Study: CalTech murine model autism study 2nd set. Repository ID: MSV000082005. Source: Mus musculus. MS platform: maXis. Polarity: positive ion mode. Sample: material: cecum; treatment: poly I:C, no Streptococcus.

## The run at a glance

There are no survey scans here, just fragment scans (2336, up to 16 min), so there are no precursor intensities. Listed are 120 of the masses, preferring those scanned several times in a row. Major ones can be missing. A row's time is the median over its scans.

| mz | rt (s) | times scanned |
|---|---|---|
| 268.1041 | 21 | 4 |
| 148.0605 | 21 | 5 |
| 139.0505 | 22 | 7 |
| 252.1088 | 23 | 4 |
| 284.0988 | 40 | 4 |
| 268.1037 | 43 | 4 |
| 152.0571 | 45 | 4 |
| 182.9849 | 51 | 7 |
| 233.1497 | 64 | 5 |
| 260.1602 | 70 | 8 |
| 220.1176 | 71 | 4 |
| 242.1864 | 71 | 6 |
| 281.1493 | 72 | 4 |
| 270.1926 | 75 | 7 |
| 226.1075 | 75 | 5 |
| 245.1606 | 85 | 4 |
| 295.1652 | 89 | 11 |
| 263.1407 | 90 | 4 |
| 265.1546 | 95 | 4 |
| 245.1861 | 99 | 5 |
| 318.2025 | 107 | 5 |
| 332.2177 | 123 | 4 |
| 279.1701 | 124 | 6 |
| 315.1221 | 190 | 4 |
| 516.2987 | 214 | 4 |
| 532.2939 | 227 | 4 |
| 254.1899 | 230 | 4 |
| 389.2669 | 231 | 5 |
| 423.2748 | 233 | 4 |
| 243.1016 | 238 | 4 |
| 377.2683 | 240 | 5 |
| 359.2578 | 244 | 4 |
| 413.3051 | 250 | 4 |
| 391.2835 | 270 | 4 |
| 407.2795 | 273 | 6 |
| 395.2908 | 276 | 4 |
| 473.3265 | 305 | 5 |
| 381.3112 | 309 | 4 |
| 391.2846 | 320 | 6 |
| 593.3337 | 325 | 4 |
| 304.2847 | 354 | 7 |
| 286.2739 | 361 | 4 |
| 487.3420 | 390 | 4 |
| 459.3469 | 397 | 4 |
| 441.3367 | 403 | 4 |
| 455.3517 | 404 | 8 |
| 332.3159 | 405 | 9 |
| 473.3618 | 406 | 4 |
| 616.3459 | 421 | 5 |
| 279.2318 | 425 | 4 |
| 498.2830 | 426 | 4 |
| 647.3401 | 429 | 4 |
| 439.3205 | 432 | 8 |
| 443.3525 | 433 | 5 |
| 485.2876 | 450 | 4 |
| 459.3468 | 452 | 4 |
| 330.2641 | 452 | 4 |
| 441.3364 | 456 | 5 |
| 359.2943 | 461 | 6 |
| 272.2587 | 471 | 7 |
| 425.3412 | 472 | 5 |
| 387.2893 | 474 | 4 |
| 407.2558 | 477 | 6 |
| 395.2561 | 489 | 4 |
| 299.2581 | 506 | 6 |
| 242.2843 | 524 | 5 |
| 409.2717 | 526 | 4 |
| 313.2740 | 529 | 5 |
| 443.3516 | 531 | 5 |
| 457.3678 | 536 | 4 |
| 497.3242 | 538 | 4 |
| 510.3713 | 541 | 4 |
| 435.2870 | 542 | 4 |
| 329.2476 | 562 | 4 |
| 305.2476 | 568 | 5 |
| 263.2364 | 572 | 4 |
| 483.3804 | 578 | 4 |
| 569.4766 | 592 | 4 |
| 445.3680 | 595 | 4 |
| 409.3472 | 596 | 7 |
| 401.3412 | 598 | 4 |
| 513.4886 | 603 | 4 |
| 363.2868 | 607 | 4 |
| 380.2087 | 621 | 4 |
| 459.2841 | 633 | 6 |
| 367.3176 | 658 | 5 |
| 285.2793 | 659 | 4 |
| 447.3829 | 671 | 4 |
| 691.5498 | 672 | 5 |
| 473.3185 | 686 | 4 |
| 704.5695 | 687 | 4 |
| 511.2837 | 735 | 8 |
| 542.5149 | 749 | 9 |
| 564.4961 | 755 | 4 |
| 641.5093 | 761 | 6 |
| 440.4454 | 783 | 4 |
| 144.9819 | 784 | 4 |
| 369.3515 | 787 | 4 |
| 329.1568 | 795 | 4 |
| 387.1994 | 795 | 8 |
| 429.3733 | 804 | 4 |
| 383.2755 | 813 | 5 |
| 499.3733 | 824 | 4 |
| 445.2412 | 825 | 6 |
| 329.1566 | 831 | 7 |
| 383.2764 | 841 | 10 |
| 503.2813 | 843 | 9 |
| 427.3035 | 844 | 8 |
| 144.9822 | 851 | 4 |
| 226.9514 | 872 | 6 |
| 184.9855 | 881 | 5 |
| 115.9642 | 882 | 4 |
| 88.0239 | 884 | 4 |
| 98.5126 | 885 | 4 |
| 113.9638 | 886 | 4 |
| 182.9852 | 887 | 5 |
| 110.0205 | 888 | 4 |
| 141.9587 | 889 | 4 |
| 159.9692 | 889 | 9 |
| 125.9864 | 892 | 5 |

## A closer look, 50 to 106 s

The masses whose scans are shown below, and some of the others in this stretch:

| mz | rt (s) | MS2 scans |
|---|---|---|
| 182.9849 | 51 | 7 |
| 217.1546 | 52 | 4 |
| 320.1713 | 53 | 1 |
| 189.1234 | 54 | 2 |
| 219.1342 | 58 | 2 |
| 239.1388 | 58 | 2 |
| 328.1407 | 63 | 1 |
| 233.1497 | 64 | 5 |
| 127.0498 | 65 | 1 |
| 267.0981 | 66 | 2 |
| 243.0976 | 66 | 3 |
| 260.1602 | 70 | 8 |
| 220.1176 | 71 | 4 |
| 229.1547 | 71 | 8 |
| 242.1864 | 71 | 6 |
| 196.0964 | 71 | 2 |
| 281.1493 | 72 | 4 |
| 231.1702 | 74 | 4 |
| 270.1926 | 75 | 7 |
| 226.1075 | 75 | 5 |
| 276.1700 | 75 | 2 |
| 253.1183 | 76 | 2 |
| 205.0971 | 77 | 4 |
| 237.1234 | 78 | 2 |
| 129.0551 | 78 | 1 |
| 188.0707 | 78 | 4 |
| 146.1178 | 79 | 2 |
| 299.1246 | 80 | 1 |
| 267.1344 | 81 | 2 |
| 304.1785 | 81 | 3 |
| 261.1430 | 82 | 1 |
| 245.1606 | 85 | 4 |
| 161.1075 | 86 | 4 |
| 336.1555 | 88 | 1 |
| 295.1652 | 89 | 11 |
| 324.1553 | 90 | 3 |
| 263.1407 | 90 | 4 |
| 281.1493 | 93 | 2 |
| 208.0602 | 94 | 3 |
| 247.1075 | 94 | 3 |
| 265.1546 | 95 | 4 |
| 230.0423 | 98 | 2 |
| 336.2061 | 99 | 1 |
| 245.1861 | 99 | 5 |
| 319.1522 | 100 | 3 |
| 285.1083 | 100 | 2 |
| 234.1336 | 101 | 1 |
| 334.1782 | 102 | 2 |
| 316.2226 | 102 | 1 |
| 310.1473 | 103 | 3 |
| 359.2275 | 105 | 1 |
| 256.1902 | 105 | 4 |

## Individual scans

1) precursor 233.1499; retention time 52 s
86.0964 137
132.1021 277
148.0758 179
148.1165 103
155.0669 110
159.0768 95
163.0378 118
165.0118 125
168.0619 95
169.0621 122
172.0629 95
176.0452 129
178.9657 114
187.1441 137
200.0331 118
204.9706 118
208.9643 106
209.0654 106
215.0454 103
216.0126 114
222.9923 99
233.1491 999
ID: Best ion formula, uncertain: C10H21N2O4+.

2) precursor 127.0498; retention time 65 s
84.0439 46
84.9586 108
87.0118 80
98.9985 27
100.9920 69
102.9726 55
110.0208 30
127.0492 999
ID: Best ion formula, uncertain: C5H7N2O2+. Possibly formed in the source.

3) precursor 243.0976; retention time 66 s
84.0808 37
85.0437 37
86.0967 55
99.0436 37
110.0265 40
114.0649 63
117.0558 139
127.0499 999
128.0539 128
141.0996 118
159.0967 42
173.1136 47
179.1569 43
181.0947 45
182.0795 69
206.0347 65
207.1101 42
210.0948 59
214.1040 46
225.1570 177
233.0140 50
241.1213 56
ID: C10H15N2O5+; most likely C10H14N2O5 as [M+H]+. No structure assigned. Estimated probability 0.90.
Structure candidates for C10H14N2O5 [M+H]+, most likely first:
- 26% Thymidine, Cc1cn(C2CC(O)C(CO)O2)c(=O)[nH]c1=O
- 4% Cc1cn(CC2COC(CO)O2)c(=O)[nH]c1=O
- 3% Cc1cn(CC2OCC(CO)O2)c(=O)[nH]c1=O
- 67% something else
Peaks:
- 127.0499: C5H7N2O2+
- 86.0967: C5H12N+

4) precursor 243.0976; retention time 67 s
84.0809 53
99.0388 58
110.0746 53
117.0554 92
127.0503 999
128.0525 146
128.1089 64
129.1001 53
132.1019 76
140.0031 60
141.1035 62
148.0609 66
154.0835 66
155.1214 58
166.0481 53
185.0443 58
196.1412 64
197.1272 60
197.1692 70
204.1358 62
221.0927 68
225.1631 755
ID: Ion formula C10H15N2O5+; adduct and structure open. Estimated probability 0.95.
Peaks:
- 185.0443: C8H9O5+
- 148.0609: C5H10NO4+
- 127.0503: C5H7N2O2+
- 117.0554: C5H9O3+
- 84.0809: C5H10N+

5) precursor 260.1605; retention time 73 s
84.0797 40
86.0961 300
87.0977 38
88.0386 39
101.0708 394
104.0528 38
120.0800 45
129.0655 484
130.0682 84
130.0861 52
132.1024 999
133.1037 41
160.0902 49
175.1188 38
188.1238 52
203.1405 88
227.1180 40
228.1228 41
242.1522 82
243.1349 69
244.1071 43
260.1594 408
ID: C11H22N3O4+; most likely C11H21N3O4 as [M+H]+. No structure assigned. Estimated probability 0.95. Likely class: Carboxylic acids and derivatives.
Peaks:
- 260.1594: C11H22N3O4+ precursor
- 243.1349: C11H19N2O4+
- 132.1024: C6H14NO2+
- 130.0861: C6H12NO2+
- 129.0655: C5H9N2O2+
- 120.0800: C8H10N+
- 101.0708: C4H9N2O+
- 86.0961: C5H12N+

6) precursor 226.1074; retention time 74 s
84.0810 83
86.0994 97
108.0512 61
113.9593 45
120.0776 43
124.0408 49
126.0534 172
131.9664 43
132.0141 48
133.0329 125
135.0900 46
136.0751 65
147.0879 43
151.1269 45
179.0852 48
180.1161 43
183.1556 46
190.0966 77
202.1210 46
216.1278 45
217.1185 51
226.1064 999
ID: Ion formula C11H16NO4+; adduct and structure open. A better scan would help confirm this.

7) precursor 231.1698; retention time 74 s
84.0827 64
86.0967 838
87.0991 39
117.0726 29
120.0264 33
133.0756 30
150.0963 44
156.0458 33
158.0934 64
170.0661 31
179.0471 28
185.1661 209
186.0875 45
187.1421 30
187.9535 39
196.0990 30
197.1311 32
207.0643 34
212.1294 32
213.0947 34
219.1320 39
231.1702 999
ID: C11H23N2O3+; most likely C11H22N2O3 as [M+H]+. No structure assigned. Estimated probability 0.95. Likely class: Carboxylic acids and derivatives.
Structure candidates for C11H22N2O3 [M+H]+, most likely first:
- 19% H-Ile-Val-OH, CCC(C)C(N)C(=O)NC(C(=O)O)C(C)C
- 7% Leucylvaline, CC(C)CC(N)C(=O)NC(C(=O)O)C(C)C
- 74% something else
Peaks:
- 231.1702: C11H23N2O3+ precursor
- 86.0967: C5H12N+

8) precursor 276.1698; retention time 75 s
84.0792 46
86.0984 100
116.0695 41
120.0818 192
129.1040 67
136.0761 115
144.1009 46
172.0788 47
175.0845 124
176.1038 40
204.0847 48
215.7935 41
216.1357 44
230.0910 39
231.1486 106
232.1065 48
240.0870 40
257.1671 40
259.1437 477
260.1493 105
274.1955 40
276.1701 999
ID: C15H22N3O2+; most likely C15H21N3O2 as [M+H]+. No structure assigned. A better scan would help confirm this. Estimated probability 0.71.
Peaks:
- 276.1701: C15H22N3O2+ precursor
- 259.1437: C15H19N2O2+
- 231.1486: C14H19N2O+
- 136.0761: C8H10NO+
- 120.0818: C8H10N+

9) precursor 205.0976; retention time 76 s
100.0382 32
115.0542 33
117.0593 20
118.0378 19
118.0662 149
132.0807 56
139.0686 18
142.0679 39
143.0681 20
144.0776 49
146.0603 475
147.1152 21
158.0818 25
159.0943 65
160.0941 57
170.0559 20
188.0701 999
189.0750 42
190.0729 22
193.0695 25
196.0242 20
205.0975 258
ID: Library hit: Tryptophan; C11H12N2O2; [M+H]+; NC(Cc1c[nH]c2ccccc12)C(=O)O. Could also be O=C(O)CNCc1c[nH]c2ccccc12. Compound class: Organoheterocyclic compounds / Indoles and derivatives.
Peaks:
- 205.0975: C11H13N2O2+ precursor
- 188.0701: C11H10NO2+
- 146.0603: C9H8NO+
- 132.0807: C9H10N+
- 115.0542: C9H7+

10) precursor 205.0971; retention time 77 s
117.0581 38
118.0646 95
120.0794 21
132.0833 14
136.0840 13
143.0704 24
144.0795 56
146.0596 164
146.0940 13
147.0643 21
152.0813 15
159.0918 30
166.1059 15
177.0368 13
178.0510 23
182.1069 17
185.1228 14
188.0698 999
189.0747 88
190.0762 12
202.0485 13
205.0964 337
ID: Level 2: Tryptophan | C11H12N2O2 | [M+H]+ | NC(Cc1c[nH]c2ccccc12)C(=O)O Could also be O=C(O)CNCc1c[nH]c2ccccc12. Belongs to Indoles and derivatives.
Peaks:
- 205.0964: C11H13N2O2+ precursor
- 188.0698: C11H10NO2+
- 159.0918: C10H11N2+
- 146.0596: C9H8NO+
- 118.0646: C8H8N+

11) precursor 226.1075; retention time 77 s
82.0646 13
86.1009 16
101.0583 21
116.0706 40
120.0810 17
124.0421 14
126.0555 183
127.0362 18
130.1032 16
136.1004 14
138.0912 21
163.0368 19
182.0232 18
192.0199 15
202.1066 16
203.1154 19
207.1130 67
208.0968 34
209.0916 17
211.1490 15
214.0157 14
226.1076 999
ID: Ion formula C11H16NO4+; adduct and structure open. Estimated probability 0.97.
Peaks:
- 226.1076: C11H16NO4+ precursor
- 208.0968: C11H14NO3+
- 138.0912: C8H12NO+
- 126.0555: C6H8NO2+
- 120.0810: C8H10N+
- 116.0706: C5H10NO2+
- 82.0646: C5H8N+

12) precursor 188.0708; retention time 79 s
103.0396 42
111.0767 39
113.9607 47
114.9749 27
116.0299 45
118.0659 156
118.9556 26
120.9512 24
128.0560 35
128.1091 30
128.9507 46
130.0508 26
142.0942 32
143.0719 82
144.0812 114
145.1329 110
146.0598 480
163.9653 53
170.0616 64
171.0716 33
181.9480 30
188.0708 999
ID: Comes out with scan 9, and the two masses fit one molecule, C11H12N2O2, as [M+H]+ there and [M+H-NH3]+ here. The ion is then C11H10NO2+.
Peaks:
- 188.0708: C11H10NO2+ precursor
- 146.0598: C9H8NO+
- 144.0812: C10H10N+
- 118.0659: C8H8N+

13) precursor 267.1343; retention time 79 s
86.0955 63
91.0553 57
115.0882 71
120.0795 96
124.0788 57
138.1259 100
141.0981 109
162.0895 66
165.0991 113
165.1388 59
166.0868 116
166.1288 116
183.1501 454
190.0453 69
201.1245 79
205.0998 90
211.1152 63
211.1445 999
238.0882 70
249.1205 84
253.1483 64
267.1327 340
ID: Best ion formula, uncertain: C13H19N2O4+. Another ion of the same compound would help confirm this. Estimated probability 0.69.
Peaks:
- 267.1327: C13H19N2O4+ precursor
- 211.1445: C11H19N2O2+
- 183.1501: C10H19N2O+
- 166.0868: C9H12NO2+
- 165.1388: C10H17N2+
- 86.0955: C5H12N+

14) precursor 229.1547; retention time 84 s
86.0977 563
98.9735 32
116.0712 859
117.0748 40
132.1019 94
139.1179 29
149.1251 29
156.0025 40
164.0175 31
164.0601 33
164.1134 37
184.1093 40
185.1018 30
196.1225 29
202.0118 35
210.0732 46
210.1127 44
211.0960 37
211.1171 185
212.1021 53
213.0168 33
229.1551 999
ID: C11H21N2O3+; most likely C11H20N2O3 as [M+H]+. No structure assigned. Estimated probability 0.94. Likely class: Carboxylic acids and derivatives.
Structure candidates for C11H20N2O3 [M+H]+, most likely first:
- 14% H-Ile-Pro-OH, CCC(C)C(N)C(=O)N1CCCC1C(=O)O
- 12% Leucylproline, CC(C)CC(N)C(=O)N1CCCC1C(=O)O
- 74% something else
Peaks:
- 229.1551: C11H21N2O3+ precursor
- 132.1019: C6H14NO2+
- 116.0712: C5H10NO2+

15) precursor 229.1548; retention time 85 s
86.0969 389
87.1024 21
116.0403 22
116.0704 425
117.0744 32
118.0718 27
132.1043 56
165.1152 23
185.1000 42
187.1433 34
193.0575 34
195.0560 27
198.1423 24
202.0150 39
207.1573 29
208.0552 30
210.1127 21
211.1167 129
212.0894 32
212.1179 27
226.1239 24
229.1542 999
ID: C11H21N2O3+; most likely C11H20N2O3 as [M+H]+. No structure assigned. Estimated probability 0.90. Likely class: Carboxylic acids and derivatives.
Structure candidates for C11H20N2O3 [M+H]+, most likely first:
- 14% H-Ile-Pro-OH, CCC(C)C(N)C(=O)N1CCCC1C(=O)O
- 12% Leucylproline, CC(C)CC(N)C(=O)N1CCCC1C(=O)O
- 74% something else
Peaks:
- 229.1542: C11H21N2O3+ precursor
- 187.1433: C9H19N2O2+
- 116.0704: C5H10NO2+
- 86.0969: C5H12N+

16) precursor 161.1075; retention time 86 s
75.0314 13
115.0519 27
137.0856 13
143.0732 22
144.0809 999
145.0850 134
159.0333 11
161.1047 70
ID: C10H13N2+; most likely C10H12N2 as [M+H]+. No structure assigned. Estimated probability 0.97. Likely class: Indoles and derivatives.
Structure candidates for C10H12N2 [M+H]+, most likely first:
- 20% Tryptamine, NCCc1c[nH]c2ccccc12
- 80% something else
Peaks:
- 144.0809: C10H10N+

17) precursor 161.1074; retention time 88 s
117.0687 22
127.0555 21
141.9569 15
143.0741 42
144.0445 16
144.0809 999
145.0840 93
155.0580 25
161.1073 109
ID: C10H13N2+; most likely C10H12N2 as [M+H]+. No structure assigned. A better scan would help confirm this. Estimated probability 0.72.
Structure candidates for C10H12N2 [M+H]+, most likely first:
- 15% Tryptamine, NCCc1c[nH]c2ccccc12
- 4% (2-methyl-3H-indol-5-yl)methanamine, CC1=Nc2ccc(CN)cc2C1
- 81% something else
Peaks:
- 161.1073: C10H13N2+ precursor
- 144.0809: C10H10N+

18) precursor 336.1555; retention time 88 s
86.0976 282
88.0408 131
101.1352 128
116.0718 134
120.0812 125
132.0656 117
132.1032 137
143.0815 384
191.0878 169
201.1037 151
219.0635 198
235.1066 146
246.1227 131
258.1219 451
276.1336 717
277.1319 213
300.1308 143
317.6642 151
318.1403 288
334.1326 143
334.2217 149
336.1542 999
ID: Best ion formula, uncertain: C16H22N3O5+.

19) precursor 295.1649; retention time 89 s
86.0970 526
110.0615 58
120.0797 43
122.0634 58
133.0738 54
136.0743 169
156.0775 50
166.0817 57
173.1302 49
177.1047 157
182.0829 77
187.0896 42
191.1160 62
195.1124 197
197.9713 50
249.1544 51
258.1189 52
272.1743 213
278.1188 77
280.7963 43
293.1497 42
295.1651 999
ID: C15H23N2O4+; most likely C15H22N2O4 as [M+H]+. No structure assigned. Estimated probability 0.85. Likely class: Carboxylic acids and derivatives.
Peaks:
- 295.1651: C15H23N2O4+ precursor
- 195.1124: C10H15N2O2+
- 182.0829: C12H10N2+•
- 86.0970: C5H12N+

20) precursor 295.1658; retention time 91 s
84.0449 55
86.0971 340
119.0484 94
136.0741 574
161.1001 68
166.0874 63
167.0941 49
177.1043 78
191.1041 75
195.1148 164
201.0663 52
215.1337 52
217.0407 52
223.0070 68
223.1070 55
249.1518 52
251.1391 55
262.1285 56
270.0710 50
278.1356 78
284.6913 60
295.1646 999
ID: Ion formula C15H23N2O4+; adduct and structure open. A better scan would help confirm this.

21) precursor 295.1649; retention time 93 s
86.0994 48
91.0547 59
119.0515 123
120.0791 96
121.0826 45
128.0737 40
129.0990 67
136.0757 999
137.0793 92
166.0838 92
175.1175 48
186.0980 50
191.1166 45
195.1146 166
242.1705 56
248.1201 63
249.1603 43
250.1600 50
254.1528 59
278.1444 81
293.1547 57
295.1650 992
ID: [M+H]+ of C15H22N2O4; probably H-Tyr-Leu-OH, CC(C)CC(NC(=O)C(N)Cc1ccc(O)cc1)C(=O)O or a near isomer. Estimated probability 0.75. Likely class: Carboxylic acids and derivatives.
Structure candidates for C15H22N2O4 [M+H]+, most likely first:
- 14% H-Tyr-Leu-OH, CC(C)CC(NC(=O)C(N)Cc1ccc(O)cc1)C(=O)O
- 7% H-Tyr-Ile-OH, CCC(C)C(NC(=O)C(N)Cc1ccc(O)cc1)C(=O)O
- 7% CCCCC(NC(=O)C(N)Cc1ccc(O)cc1)C(=O)O
- 72% something else
Peaks:
- 295.1650: C15H23N2O4+ precursor
- 249.1603: C14H21N2O2+
- 136.0757: C8H10NO+
- 91.0547: C7H7+

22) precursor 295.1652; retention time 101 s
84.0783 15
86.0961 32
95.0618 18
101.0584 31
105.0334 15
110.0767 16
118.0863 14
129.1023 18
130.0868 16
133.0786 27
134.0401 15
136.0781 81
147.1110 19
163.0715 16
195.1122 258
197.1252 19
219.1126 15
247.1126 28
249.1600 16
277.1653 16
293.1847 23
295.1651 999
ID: C15H23N2O4+; most likely C15H22N2O4 as [M+H]+. No structure assigned. Estimated probability 0.83.
Peaks:
- 295.1651: C15H23N2O4+ precursor
- 249.1600: C14H21N2O2+
- 219.1126: C12H15N2O2+
- 195.1122: C10H15N2O2+
- 163.0715: C5H11N2O4+
- 130.0868: C6H12NO2+
- 129.1023: C6H13N2O+
- 118.0863: C5H12NO2+
- 105.0334: C7H5O+
- 86.0961: C5H12N+

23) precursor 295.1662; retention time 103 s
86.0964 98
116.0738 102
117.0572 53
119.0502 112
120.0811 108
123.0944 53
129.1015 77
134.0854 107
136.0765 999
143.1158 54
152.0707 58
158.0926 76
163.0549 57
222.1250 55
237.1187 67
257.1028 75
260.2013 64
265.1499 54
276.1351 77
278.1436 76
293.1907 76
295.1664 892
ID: C15H23N2O4+; most likely C15H22N2O4 as [M+H]+. No structure assigned. A better scan would help confirm this. Estimated probability 0.77.
Peaks:
- 295.1664: C15H23N2O4+ precursor
- 163.0549: C13H7+
- 152.0707: C8H10NO2+
- 136.0765: C8H10NO+
- 129.1015: C6H13N2O+
- 120.0811: C8H10N+
- 119.0502: C8H7O+
- 86.0964: C5H12N+

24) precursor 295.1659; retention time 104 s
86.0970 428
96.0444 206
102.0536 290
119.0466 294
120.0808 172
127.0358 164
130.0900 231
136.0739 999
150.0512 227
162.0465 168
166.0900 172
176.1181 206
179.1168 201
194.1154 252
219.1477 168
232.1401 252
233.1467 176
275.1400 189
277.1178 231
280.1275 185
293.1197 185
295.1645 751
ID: Ion formula C15H23N2O4+; adduct and structure open. A better scan would help confirm this.

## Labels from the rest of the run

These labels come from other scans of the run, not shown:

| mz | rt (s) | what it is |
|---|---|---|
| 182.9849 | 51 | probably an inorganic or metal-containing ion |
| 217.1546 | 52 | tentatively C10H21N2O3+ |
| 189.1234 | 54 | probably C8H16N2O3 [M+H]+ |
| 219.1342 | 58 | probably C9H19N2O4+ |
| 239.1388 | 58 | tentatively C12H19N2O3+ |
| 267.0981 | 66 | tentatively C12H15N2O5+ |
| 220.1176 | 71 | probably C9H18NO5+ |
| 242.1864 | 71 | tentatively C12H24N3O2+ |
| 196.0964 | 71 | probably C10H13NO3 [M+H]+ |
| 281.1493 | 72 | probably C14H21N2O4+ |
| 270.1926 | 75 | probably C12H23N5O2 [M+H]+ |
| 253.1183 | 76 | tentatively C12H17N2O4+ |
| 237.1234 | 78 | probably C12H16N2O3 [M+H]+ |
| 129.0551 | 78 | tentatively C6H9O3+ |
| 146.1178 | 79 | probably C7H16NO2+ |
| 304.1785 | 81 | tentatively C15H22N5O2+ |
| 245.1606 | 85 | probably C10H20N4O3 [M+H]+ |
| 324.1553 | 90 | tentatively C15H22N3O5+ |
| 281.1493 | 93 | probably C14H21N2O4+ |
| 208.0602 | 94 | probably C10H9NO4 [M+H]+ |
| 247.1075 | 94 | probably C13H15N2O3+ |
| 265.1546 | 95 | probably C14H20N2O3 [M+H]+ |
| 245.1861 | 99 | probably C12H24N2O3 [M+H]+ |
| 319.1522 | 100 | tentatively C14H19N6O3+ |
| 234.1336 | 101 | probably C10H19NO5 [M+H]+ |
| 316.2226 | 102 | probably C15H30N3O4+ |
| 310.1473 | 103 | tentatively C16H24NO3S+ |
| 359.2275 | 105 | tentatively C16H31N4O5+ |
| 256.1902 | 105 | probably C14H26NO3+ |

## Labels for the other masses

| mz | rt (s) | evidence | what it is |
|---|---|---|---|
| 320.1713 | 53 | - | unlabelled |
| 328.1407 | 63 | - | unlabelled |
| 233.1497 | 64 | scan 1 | tentatively C10H21N2O4+ |
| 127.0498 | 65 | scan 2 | tentatively C5H7N2O2+ |
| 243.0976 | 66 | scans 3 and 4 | probably C10H14N2O5 [M+H]+ |
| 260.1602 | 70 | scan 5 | probably C11H21N3O4 [M+H]+ |
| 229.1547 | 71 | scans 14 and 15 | probably C11H20N2O3 [M+H]+ |
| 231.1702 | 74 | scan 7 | probably C11H22N2O3 [M+H]+ |
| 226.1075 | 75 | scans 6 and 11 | probably C11H16NO4+ |
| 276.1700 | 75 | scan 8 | probably C15H21N3O2 [M+H]+ |
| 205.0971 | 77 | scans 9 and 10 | putatively Tryptophan or an isomer, C11H12N2O2 [M+H]+ |
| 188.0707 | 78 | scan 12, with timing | probably [M+H-NH3]+ of the molecule that gives 205.0971 (putatively Tryptophan or an isomer) |
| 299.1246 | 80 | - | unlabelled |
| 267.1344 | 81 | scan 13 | tentatively C13H19N2O4+ |
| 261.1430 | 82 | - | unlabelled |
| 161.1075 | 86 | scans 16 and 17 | probably C10H12N2 [M+H]+ |
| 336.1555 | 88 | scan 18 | tentatively C16H22N3O5+ |
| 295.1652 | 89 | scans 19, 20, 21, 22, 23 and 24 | likely H-Tyr-Leu-OH or an isomer, C15H22N2O4 [M+H]+ |
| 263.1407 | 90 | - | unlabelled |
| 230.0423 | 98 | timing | probably [M+Na]+ of the molecule that gives 208.0602 (C10H9NO4) |
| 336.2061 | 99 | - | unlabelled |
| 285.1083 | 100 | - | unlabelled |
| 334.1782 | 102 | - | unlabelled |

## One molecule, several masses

- At 77 s, 2 masses probably come from one molecule, putatively Tryptophan or an isomer (C11H12N2O2): 205.0971 [M+H]+ and 188.0707 [M+H-NH3]+.
- At 94 s, 2 masses probably come from one molecule, C10H9NO4: 208.0602 [M+H]+ and 230.0423 [M+Na]+.